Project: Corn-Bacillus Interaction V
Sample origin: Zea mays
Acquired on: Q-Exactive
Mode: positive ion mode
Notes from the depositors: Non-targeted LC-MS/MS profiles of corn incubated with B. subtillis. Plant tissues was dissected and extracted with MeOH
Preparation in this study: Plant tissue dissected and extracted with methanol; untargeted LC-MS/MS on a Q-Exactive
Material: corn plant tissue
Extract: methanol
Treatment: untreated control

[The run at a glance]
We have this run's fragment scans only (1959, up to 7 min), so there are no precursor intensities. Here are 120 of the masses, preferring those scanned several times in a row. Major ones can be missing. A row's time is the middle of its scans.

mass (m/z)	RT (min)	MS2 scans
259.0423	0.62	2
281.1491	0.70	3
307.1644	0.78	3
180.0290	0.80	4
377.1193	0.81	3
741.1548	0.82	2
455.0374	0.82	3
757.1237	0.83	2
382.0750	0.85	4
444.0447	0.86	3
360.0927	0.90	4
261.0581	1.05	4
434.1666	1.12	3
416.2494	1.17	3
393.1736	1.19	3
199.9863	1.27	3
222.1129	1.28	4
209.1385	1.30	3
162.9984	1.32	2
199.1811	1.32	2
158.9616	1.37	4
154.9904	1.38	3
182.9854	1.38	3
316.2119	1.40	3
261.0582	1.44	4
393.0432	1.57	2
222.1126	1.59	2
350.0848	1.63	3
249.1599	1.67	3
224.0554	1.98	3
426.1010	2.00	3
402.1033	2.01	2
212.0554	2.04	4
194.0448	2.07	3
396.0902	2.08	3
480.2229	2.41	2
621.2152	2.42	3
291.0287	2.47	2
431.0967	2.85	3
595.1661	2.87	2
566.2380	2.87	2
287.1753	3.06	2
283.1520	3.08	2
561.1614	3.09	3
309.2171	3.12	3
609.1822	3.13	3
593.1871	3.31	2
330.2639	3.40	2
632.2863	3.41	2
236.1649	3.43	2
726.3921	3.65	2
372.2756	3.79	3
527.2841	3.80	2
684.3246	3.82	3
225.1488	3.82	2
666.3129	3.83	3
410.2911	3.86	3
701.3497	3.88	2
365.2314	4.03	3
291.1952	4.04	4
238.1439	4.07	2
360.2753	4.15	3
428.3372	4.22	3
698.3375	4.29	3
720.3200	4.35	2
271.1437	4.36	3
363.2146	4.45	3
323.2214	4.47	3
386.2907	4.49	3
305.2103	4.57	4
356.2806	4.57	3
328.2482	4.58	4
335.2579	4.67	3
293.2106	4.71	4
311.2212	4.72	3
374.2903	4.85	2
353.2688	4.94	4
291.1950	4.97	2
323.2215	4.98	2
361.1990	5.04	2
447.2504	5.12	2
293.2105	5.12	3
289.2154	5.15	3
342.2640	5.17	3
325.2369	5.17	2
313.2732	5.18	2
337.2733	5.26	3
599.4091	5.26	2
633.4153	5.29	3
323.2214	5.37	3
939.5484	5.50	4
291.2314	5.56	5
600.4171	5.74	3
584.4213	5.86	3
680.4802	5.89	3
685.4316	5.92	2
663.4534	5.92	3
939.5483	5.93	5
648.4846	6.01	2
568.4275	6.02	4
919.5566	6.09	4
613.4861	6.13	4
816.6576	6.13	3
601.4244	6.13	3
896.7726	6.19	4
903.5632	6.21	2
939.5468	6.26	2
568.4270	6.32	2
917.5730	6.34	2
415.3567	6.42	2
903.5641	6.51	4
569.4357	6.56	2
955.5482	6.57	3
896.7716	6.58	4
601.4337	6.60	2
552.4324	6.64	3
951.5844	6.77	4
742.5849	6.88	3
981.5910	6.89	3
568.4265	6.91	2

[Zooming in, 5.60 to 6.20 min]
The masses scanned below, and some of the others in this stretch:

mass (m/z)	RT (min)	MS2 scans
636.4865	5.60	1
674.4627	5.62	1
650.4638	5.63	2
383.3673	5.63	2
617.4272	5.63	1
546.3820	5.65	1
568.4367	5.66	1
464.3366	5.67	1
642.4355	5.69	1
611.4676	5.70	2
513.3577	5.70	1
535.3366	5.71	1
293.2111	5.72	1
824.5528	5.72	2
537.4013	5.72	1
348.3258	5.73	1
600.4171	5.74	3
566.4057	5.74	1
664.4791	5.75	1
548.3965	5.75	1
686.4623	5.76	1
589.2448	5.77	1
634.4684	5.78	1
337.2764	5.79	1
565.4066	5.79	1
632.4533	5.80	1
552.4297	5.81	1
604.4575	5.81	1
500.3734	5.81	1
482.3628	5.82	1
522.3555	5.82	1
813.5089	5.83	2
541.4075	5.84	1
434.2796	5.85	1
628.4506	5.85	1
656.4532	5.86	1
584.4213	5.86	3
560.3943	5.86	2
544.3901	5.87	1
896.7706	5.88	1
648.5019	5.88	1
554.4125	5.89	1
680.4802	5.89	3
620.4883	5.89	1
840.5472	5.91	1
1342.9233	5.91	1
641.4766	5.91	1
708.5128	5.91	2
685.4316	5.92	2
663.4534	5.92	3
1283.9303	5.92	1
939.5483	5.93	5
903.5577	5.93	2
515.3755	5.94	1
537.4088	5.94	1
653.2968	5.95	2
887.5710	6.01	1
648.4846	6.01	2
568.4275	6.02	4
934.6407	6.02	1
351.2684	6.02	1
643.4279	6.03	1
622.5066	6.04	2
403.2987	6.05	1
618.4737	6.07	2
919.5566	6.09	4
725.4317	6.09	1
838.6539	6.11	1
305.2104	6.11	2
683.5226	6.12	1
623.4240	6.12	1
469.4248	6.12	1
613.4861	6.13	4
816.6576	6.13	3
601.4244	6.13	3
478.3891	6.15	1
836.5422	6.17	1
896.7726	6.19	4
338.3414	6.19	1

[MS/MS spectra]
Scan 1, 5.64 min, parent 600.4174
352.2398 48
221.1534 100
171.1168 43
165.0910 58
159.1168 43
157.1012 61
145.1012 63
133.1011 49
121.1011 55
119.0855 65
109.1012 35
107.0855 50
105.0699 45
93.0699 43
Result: Candidate ion formulas, none certain: C36H59NO4P+ 0.25. Fragments with one fitting formula: 171.1168 C13H15+, 159.1168 C12H15+, 157.1012 C12H13+, 145.1012 C11H13+, 119.0855 C9H11+, 109.1012 C8H13+, 107.0855 C8H11+, 105.0699 C8H9+, 93.0699 C7H9+.

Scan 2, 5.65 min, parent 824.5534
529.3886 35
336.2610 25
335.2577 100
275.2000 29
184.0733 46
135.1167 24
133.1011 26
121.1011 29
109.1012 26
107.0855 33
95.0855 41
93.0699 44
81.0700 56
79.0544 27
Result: Fragments with one fitting formula: 135.1167 C10H15+, 109.1012 C8H13+, 107.0855 C8H11+, 95.0855 C7H11+, 93.0699 C7H9+, 81.0700 C6H9+, 79.0544 C6H7+.

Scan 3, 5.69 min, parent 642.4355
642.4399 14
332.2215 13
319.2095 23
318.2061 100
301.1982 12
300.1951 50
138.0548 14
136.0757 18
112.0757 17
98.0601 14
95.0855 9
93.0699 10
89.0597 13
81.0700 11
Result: Fragments with one fitting formula: 138.0548 C7H8NO2+, 136.0757 C8H10NO+, 112.0757 C6H10NO+, 98.0601 C5H8NO+, 95.0855 C7H11+, 93.0699 C7H9+, 89.0597 C4H9O2+, 81.0700 C6H9+. Often a marker: 136.0757 (tyrosine immonium); isomers are possible.

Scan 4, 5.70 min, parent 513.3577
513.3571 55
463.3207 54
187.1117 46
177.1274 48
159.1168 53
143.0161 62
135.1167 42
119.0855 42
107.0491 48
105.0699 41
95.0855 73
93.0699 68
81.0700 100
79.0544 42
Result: Composition C32H49O5+; not identified further. Confidence 0.97.
Annotated peaks: 79.0544: C6H7+; 81.0700: C6H9+; 93.0699: C7H9+; 95.0855: C7H11+; 105.0699: C8H9+; 107.0491: C7H7O+; 119.0855: C9H11+; 135.1167: C10H15+; 159.1168: C12H15+; 177.1274: C12H17O+; 187.1117: C13H15O+; 463.3207: C31H43O3+; 513.3571: C32H49O5+ precursor

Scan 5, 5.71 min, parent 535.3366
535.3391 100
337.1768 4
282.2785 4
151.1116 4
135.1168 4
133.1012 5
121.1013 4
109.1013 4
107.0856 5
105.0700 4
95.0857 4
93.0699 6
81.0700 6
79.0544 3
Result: Ion formula probably C32H48NaO5+. This ion alone may not settle the call. Confidence 0.83.
Annotated peaks: 79.0544: C6H7+; 81.0700: C6H9+; 93.0699: C7H9+; 95.0857: C7H11+; 105.0700: C8H9+; 107.0856: C8H11+; 109.1013: C8H13+; 135.1168: C10H15+; 151.1116: C10H15O+; 337.1768: C20H26NaO3+; 535.3391: C32H48NaO5+ precursor

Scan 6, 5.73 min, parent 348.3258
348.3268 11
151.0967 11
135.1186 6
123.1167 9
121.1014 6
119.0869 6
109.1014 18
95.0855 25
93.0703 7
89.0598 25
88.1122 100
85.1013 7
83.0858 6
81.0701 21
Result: Composition C23H42NO+; not identified further. Confidence 1.00.
Annotated peaks: 81.0701: C6H9+; 83.0858: C6H11+; 85.1013: C6H13+; 88.1122: C5H14N+; 93.0703: C7H9+; 95.0855: C7H11+; 109.1014: C8H13+; 123.1167: C9H15+; 348.3268: C23H42NO+ precursor

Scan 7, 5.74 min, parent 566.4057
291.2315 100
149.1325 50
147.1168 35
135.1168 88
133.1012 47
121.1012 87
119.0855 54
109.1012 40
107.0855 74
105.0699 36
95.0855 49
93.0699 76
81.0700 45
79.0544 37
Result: C32H56NO7+; most likely C32H52O7 as [M+NH4]+. No structure assigned. Confidence 0.96.
Annotated peaks: 79.0544: C6H7+; 81.0700: C6H9+; 93.0699: C7H9+; 95.0855: C7H11+; 105.0699: C8H9+; 107.0855: C8H11+; 109.1012: C8H13+; 119.0855: C9H11+; 135.1168: C10H15+; 147.1168: C11H15+; 149.1325: C11H17+; 291.2315: C19H31O2+

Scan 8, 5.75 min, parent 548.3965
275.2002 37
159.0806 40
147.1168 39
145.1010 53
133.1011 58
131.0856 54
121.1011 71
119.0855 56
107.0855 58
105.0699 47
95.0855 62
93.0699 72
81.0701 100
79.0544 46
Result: Composition C32H54NO6+; not identified further. Confidence 0.90.
Annotated peaks: 79.0544: C6H7+; 81.0701: C6H9+; 93.0699: C7H9+; 95.0855: C7H11+; 105.0699: C8H9+; 107.0855: C8H11+; 119.0855: C9H11+; 131.0856: C10H11+; 145.1010: C11H13+; 147.1168: C11H15+; 159.0806: C11H11O+; 275.2002: C18H27O2+

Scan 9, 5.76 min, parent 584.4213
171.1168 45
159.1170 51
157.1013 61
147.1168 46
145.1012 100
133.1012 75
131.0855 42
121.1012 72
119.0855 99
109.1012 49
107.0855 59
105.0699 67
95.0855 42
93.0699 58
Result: Candidate ion formulas, none certain: C38H54N3O2+ 0.27. Fragments with one fitting formula: 171.1168 C13H15+, 159.1170 C12H15+, 157.1013 C12H13+, 147.1168 C11H15+, 145.1012 C11H13+, 131.0855 C10H11+, 119.0855 C9H11+, 109.1012 C8H13+, 107.0855 C8H11+, 105.0699 C8H9+, 95.0855 C7H11+, 93.0699 C7H9+.

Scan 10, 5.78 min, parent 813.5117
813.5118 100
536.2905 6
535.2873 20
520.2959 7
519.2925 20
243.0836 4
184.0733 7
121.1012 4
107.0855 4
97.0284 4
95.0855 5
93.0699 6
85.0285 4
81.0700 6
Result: Fragments with one fitting formula: 107.0855 C8H11+, 97.0284 C5H5O2+, 95.0855 C7H11+, 93.0699 C7H9+, 85.0285 C4H5O2+, 81.0700 C6H9+.

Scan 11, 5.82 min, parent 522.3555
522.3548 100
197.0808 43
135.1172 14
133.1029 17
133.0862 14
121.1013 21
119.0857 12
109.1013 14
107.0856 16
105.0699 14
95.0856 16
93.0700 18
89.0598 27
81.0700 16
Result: C31H49NNaO4+; most likely C31H49NO4 as [M+Na]+. No structure assigned. This ion alone may not settle the call. Confidence 0.70.
Annotated peaks: 81.0700: C6H9+; 93.0700: C7H9+; 95.0856: C7H11+; 105.0699: C8H9+; 107.0856: C8H11+; 109.1013: C8H13+; 119.0857: C9H11+; 135.1172: C10H15+; 197.0808: C10H13O4+; 522.3548: C31H49NNaO4+ precursor

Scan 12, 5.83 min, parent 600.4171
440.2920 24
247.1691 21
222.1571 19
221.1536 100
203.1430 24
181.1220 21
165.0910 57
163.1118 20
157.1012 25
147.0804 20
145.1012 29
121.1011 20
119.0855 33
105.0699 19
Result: Fragments with one fitting formula: 163.1118 C11H15O+, 157.1012 C12H13+, 145.1012 C11H13+, 119.0855 C9H11+, 105.0699 C8H9+.

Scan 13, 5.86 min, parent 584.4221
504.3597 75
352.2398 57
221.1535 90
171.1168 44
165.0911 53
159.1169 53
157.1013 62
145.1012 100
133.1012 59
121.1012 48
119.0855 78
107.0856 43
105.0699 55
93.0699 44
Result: Candidate ion formulas, none certain: C36H59NO3P+ 0.10. Fragments with one fitting formula: 171.1168 C13H15+, 159.1169 C12H15+, 157.1013 C12H13+, 145.1012 C11H13+, 119.0855 C9H11+, 107.0856 C8H11+, 105.0699 C8H9+, 93.0699 C7H9+.

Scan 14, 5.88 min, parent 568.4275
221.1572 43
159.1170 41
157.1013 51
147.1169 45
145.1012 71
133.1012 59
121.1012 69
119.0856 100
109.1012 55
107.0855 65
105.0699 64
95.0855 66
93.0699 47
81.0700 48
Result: Candidate ion formulas, none certain: C36H59NO2P+ 0.13. Fragments with one fitting formula: 159.1170 C12H15+, 157.1013 C12H13+, 147.1169 C11H15+, 145.1012 C11H13+, 119.0856 C9H11+, 109.1012 C8H13+, 107.0855 C8H11+, 105.0699 C8H9+, 95.0855 C7H11+, 93.0699 C7H9+, 81.0700 C6H9+.

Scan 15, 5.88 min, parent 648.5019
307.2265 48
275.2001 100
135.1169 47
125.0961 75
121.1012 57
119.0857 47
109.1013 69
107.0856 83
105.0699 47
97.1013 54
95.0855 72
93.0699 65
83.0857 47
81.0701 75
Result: Candidate ion formulas, none certain: C35H70NO9+ 0.22. Fragments with one fitting formula: 135.1169 C10H15+, 125.0961 C8H13O+, 119.0857 C9H11+, 109.1013 C8H13+, 107.0856 C8H11+, 105.0699 C8H9+, 97.1013 C7H13+, 95.0855 C7H11+, 93.0699 C7H9+, 83.0857 C6H11+, 81.0701 C6H9+.

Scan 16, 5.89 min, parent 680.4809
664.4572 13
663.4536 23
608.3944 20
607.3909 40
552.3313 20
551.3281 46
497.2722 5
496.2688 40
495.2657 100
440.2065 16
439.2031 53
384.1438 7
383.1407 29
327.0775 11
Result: Likely Tris(2,4-di-tert-butylphenyl)phosphate, CC(C)(C)c1ccc(OP(=O)(Oc2ccc(C(C)(C)C)cc2C(C)(C)C)Oc2ccc(C(C)(C)C)cc2C(C)(C)C)c(C(C)(C)C)c1 (C42H63O4P, [M+NH4]+). Confidence 0.86.
Annotated peaks: 327.0775: C18H16O4P+; 383.1407: C22H24O4P+; 439.2031: C26H32O4P+; 495.2657: C30H40O4P+; 551.3281: C34H48O4P+; 607.3909: C38H56O4P+ loss of C4H11N; 663.4536: C42H64O4P+ loss of NH3
Possible structures for C42H63O4P [M+NH4]+ (probability): Tris(2,4-di-tert-butylphenyl)phosphate, CC(C)(C)c1ccc(OP(=O)(Oc2ccc(C(C)(C)C)cc2C(C)(C)C)Oc2ccc(C(C)(C)C)cc2C(C)(C)C)c(C(C)(C)C)c1 (86%); none of these (14%)

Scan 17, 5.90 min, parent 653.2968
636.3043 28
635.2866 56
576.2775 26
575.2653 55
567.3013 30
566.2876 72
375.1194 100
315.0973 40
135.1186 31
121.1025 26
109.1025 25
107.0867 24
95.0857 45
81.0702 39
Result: Ion formula probably C37H41N4O7+. Confidence 0.89.
Annotated peaks: 81.0702: C6H9+; 95.0857: C7H11+; 315.0973: C16H15N2O5+; 375.1194: C18H19N2O7+; 575.2653: C35H35N4O4+ loss of C2H6O3; 635.2866: C37H39N4O6+ loss of H2O

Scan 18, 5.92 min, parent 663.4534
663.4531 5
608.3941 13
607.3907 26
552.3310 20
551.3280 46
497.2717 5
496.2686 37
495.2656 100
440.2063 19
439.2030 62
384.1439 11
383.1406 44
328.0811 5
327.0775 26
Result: Elutes with scan 16, and together they fit one molecule, C42H63O4P, as [M+NH4]+ there and [M+H]+ here. C42H63O4P, seen as [M+H]+. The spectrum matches Tris(2,4-di-tert-butylphenyl)phosphate, CC(C)(C)c1ccc(OP(=O)(Oc2ccc(C(C)(C)C)cc2C(C)(C)C)Oc2ccc(C(C)(C)C)cc2C(C)(C)C)c(C(C)(C)C)c1 (MSI level 2).
Annotated peaks: 327.0775: C18H16O4P+; 383.1406: C22H24O4P+; 439.2030: C26H32O4P+; 495.2656: C30H40O4P+; 551.3280: C34H48O4P+; 607.3907: C38H56O4P+ loss of C4H8; 663.4531: C42H64O4P+ precursor

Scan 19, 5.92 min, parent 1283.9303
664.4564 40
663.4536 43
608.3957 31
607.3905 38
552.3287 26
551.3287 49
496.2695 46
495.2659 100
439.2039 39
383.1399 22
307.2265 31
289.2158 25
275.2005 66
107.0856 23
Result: Fragments with one fitting formula: 107.0856 C8H11+.

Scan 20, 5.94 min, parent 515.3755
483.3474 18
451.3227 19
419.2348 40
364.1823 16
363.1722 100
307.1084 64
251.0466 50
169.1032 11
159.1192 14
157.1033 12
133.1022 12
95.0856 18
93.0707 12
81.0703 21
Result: Fragments with one fitting formula: 95.0856 C7H11+, 81.0703 C6H9+.

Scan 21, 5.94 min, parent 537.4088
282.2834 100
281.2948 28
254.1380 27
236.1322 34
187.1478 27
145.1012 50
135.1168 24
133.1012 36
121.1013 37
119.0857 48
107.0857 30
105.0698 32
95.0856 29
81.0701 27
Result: Fragments with one fitting formula: 145.1012 C11H13+, 135.1168 C10H15+, 119.0857 C9H11+, 107.0857 C8H11+, 105.0698 C8H9+, 95.0856 C7H11+, 81.0701 C6H9+.

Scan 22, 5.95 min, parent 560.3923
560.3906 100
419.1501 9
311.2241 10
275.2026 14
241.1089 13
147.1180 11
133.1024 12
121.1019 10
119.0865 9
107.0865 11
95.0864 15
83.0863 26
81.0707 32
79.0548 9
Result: Ion formula probably C31H55NNaO6+. This ion alone may not settle the call. Confidence 0.85.
Annotated peaks: 79.0548: C6H7+; 81.0707: C6H9+; 83.0863: C6H11+; 95.0864: C7H11+; 107.0865: C8H11+; 119.0865: C9H11+; 241.1089: C15H15NO2+•; 560.3906: C31H55NNaO6+ precursor

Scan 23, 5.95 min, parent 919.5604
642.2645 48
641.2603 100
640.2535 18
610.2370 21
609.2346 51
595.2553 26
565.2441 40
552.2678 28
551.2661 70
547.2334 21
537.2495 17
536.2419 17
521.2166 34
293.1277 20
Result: Ion formula probably C55H75N4O8+. Confidence 0.59.
Annotated peaks: 293.1277: C18H17N2O2+; 565.2441: C33H33N4O5+; 595.2553: C34H35N4O6+; 609.2346: C34H33N4O7+; 640.2535: C35H36N4O8+•; 641.2603: C35H37N4O8+

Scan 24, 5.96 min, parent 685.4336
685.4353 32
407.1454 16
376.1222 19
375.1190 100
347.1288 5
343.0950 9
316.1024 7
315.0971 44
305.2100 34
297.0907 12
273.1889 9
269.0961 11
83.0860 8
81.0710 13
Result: Ion formula probably C42H63NaO4P+. This ion alone may not settle the call.

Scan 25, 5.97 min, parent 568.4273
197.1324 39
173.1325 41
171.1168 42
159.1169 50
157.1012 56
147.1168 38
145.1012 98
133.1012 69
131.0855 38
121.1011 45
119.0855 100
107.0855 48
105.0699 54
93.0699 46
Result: Candidate ion formulas, none certain: C36H59NO2P+ 0.14. Fragments with one fitting formula: 173.1325 C13H17+, 171.1168 C13H15+, 159.1169 C12H15+, 157.1012 C12H13+, 147.1168 C11H15+, 145.1012 C11H13+, 131.0855 C10H11+, 119.0855 C9H11+, 107.0855 C8H11+, 105.0699 C8H9+, 93.0699 C7H9+.

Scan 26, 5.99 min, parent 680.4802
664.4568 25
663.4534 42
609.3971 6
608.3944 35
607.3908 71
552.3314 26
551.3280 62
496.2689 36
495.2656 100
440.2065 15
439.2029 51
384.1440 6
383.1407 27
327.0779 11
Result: Likely Tris(2,4-di-tert-butylphenyl)phosphate, CC(C)(C)c1ccc(OP(=O)(Oc2ccc(C(C)(C)C)cc2C(C)(C)C)Oc2ccc(C(C)(C)C)cc2C(C)(C)C)c(C(C)(C)C)c1 (C42H63O4P, [M+NH4]+). Confidence 0.86.
Annotated peaks: 327.0779: C18H16O4P+; 383.1407: C22H24O4P+; 439.2029: C26H32O4P+; 495.2656: C30H40O4P+; 551.3280: C34H48O4P+; 607.3908: C38H56O4P+ loss of C4H11N; 663.4534: C42H64O4P+ loss of NH3
Possible structures for C42H63O4P [M+NH4]+ (probability): Tris(2,4-di-tert-butylphenyl)phosphate, CC(C)(C)c1ccc(OP(=O)(Oc2ccc(C(C)(C)C)cc2C(C)(C)C)Oc2ccc(C(C)(C)C)cc2C(C)(C)C)c(C(C)(C)C)c1 (86%); none of these (14%)

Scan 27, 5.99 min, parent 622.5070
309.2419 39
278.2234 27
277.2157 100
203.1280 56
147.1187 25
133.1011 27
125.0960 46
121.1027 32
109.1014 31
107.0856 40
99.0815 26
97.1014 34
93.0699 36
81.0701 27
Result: Ion formula probably C37H68NO6+.
Annotated peaks: 81.0701: C6H9+; 93.0699: C7H9+; 97.1014: C7H13+; 107.0856: C8H11+; 109.1014: C8H13+; 125.0960: C8H13O+; 203.1280: C10H19O4+; 277.2157: C18H29O2+; 278.2234: C18H30O2+•; 309.2419: C19H33O3+

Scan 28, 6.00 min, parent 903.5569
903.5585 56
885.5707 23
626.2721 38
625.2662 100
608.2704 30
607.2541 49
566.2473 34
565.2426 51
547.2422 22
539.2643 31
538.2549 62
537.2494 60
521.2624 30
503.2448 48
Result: Ion formula probably C55H73N4O7+. The selected precursor is its M+2 isotope peak. Confidence 0.62.

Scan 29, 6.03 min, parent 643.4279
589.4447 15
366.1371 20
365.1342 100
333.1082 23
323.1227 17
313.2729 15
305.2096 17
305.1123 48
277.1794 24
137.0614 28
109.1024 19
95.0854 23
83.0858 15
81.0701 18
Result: Fragments with one fitting formula: 95.0854 C7H11+, 83.0858 C6H11+, 81.0701 C6H9+.

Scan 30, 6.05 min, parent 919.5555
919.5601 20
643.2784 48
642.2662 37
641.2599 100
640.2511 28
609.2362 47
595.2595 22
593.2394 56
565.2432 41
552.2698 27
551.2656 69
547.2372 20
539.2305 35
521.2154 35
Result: C55H75N4O8+; most likely C55H74N4O8 as [M+H]+. No structure assigned. Confidence 0.74.
Annotated peaks: 547.2372: C35H33NO5+•; 565.2432: C33H33N4O5+; 593.2394: C34H33N4O6+; 609.2362: C34H33N4O7+; 640.2511: C35H36N4O8+•; 641.2599: C35H37N4O8+; 643.2784: C35H39N4O8+; 919.5601: C55H75N4O8+ precursor

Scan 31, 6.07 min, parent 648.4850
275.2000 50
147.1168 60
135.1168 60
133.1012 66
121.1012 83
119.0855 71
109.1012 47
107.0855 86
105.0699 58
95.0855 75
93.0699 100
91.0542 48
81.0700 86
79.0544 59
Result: Candidate ion formulas, none certain: C38H66NO7+ 0.38. Fragments with one fitting formula: 147.1168 C11H15+, 135.1168 C10H15+, 119.0855 C9H11+, 109.1012 C8H13+, 107.0855 C8H11+, 105.0699 C8H9+, 95.0855 C7H11+, 93.0699 C7H9+, 91.0542 C7H7+, 81.0700 C6H9+, 79.0544 C6H7+. Often a marker: 91.0542 (benzyl or tropylium); isomers are possible.

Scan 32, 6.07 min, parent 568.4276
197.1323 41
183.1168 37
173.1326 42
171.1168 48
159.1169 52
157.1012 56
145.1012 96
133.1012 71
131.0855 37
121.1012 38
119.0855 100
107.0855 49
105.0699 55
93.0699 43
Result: Candidate ion formulas, none certain: C36H59NO2P+ 0.15. Fragments with one fitting formula: 173.1326 C13H17+, 171.1168 C13H15+, 159.1169 C12H15+, 157.1012 C12H13+, 145.1012 C11H13+, 131.0855 C10H11+, 119.0855 C9H11+, 107.0855 C8H11+, 105.0699 C8H9+, 93.0699 C7H9+.

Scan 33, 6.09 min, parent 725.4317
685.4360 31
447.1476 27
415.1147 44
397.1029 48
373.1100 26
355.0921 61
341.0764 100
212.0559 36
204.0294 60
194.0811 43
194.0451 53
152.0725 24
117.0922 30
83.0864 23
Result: Unassigned.

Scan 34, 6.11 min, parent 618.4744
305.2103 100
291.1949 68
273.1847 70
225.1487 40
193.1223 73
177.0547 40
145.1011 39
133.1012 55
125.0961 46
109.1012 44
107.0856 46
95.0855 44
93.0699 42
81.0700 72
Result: Candidate ion formulas, none certain: C37H64NO6+ 0.41. Fragments with one fitting formula: 145.1011 C11H13+, 125.0961 C8H13O+, 109.1012 C8H13+, 107.0856 C8H11+, 95.0855 C7H11+, 93.0699 C7H9+, 81.0700 C6H9+.

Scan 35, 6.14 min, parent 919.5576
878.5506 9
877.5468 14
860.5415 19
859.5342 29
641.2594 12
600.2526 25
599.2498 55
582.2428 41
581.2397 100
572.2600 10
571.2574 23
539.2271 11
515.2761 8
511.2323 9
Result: Ion formula probably C55H75N4O8+. A better scan would help confirm this. Confidence 0.73.
Annotated peaks: 515.2761: C28H39N2O7+; 539.2271: C31H31N4O5+; 581.2397: C33H33N4O6+; 599.2498: C33H35N4O7+; 641.2594: C35H37N4O8+; 859.5342: C53H71N4O6+ loss of C2H4O2; 860.5415: C53H72N4O6+•; 877.5468: C53H73N4O7+ loss of C2H2O

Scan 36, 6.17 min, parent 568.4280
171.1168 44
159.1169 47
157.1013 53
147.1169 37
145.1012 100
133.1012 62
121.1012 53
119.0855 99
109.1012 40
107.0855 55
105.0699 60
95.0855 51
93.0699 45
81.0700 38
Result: Candidate ion formulas, none certain: C36H59NO2P+ 0.14. Fragments with one fitting formula: 171.1168 C13H15+, 159.1169 C12H15+, 157.1013 C12H13+, 147.1169 C11H15+, 145.1012 C11H13+, 119.0855 C9H11+, 109.1012 C8H13+, 107.0855 C8H11+, 105.0699 C8H9+, 95.0855 C7H11+, 93.0699 C7H9+, 81.0700 C6H9+.

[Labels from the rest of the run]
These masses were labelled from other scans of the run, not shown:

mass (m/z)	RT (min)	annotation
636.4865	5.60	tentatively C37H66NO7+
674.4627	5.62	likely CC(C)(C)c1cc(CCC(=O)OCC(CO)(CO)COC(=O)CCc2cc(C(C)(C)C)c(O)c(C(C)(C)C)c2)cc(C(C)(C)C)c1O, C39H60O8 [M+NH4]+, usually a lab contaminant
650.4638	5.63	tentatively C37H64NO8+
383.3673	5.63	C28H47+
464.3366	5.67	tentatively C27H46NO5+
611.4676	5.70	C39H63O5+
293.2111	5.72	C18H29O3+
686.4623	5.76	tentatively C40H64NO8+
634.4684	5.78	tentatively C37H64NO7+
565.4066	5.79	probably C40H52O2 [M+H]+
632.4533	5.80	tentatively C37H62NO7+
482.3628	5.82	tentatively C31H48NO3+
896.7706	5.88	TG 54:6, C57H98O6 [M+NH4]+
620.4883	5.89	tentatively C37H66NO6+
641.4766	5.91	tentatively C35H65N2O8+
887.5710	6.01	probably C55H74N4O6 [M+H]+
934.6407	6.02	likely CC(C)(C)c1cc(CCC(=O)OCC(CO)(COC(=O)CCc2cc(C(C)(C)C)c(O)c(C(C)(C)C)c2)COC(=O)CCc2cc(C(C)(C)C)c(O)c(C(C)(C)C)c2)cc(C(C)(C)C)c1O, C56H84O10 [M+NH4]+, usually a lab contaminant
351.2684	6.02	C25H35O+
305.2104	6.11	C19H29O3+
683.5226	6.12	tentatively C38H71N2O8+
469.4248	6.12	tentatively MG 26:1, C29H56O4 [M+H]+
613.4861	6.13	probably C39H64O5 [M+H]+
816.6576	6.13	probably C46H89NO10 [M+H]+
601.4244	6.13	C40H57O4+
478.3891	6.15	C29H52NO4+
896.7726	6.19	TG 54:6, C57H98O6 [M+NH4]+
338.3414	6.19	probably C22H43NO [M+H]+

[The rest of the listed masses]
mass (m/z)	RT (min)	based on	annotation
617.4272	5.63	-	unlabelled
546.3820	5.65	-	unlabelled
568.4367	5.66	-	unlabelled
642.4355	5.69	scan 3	unlabelled
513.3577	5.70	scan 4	C32H49O5+
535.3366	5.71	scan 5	tentatively C32H48NaO5+
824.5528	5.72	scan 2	unlabelled
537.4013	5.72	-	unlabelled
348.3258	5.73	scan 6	C23H42NO+
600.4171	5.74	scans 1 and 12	unlabelled
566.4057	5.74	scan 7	probably C32H52O7 [M+NH4]+
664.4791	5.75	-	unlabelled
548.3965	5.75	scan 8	C32H54NO6+
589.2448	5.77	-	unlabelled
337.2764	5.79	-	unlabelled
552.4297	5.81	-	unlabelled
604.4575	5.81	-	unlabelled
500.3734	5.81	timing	probably [M+H]+ of the molecule that gives 522.3555 (C31H49NO4)
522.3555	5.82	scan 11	probably C31H49NO4 [M+Na]+
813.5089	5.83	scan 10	unlabelled
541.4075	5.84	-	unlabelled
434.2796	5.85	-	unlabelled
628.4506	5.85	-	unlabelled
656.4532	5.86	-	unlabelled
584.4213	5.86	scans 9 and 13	unlabelled
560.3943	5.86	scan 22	tentatively C31H55NNaO6+
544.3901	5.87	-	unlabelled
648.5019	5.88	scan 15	unlabelled
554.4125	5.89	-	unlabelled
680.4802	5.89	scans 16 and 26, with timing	probably [M+NH4]+ of the molecule that gives 663.4534 (putatively Tris(2,4-di-tert-butylphenyl)phosphate), usually a lab contaminant
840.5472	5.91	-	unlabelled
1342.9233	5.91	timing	probably [2M+NH4]+ of the molecule that gives 663.4534 (putatively Tris(2,4-di-tert-butylphenyl)phosphate), usually a lab contaminant
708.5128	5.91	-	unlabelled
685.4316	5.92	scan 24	tentatively C42H63NaO4P+
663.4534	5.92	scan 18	putatively Tris(2,4-di-tert-butylphenyl)phosphate, C42H63O4P [M+H]+, usually a lab contaminant
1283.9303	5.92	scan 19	unlabelled
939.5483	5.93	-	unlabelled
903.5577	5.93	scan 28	perhaps an isotope peak of C55H73N4O7+
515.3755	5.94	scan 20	unlabelled
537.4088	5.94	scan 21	unlabelled
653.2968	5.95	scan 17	tentatively C37H41N4O7+
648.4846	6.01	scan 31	unlabelled
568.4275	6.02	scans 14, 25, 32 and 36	unlabelled
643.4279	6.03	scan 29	unlabelled
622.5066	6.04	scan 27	tentatively C37H68NO6+
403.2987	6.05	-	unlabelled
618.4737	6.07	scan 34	unlabelled
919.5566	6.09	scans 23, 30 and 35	probably C55H74N4O8 [M+H]+
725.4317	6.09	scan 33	unlabelled
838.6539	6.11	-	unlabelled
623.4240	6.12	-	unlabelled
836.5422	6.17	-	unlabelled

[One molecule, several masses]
- At 5.82 min, 2 masses probably come from one molecule, C31H49NO4: 522.3555 [M+Na]+ and 500.3734 [M+H]+.
- At 5.92 min, 3 masses probably come from one molecule, putatively Tris(2,4-di-tert-butylphenyl)phosphate (C42H63O4P), usually a lab contaminant: 663.4534 [M+H]+, 680.4802 [M+NH4]+ and 1342.9233 [2M+NH4]+.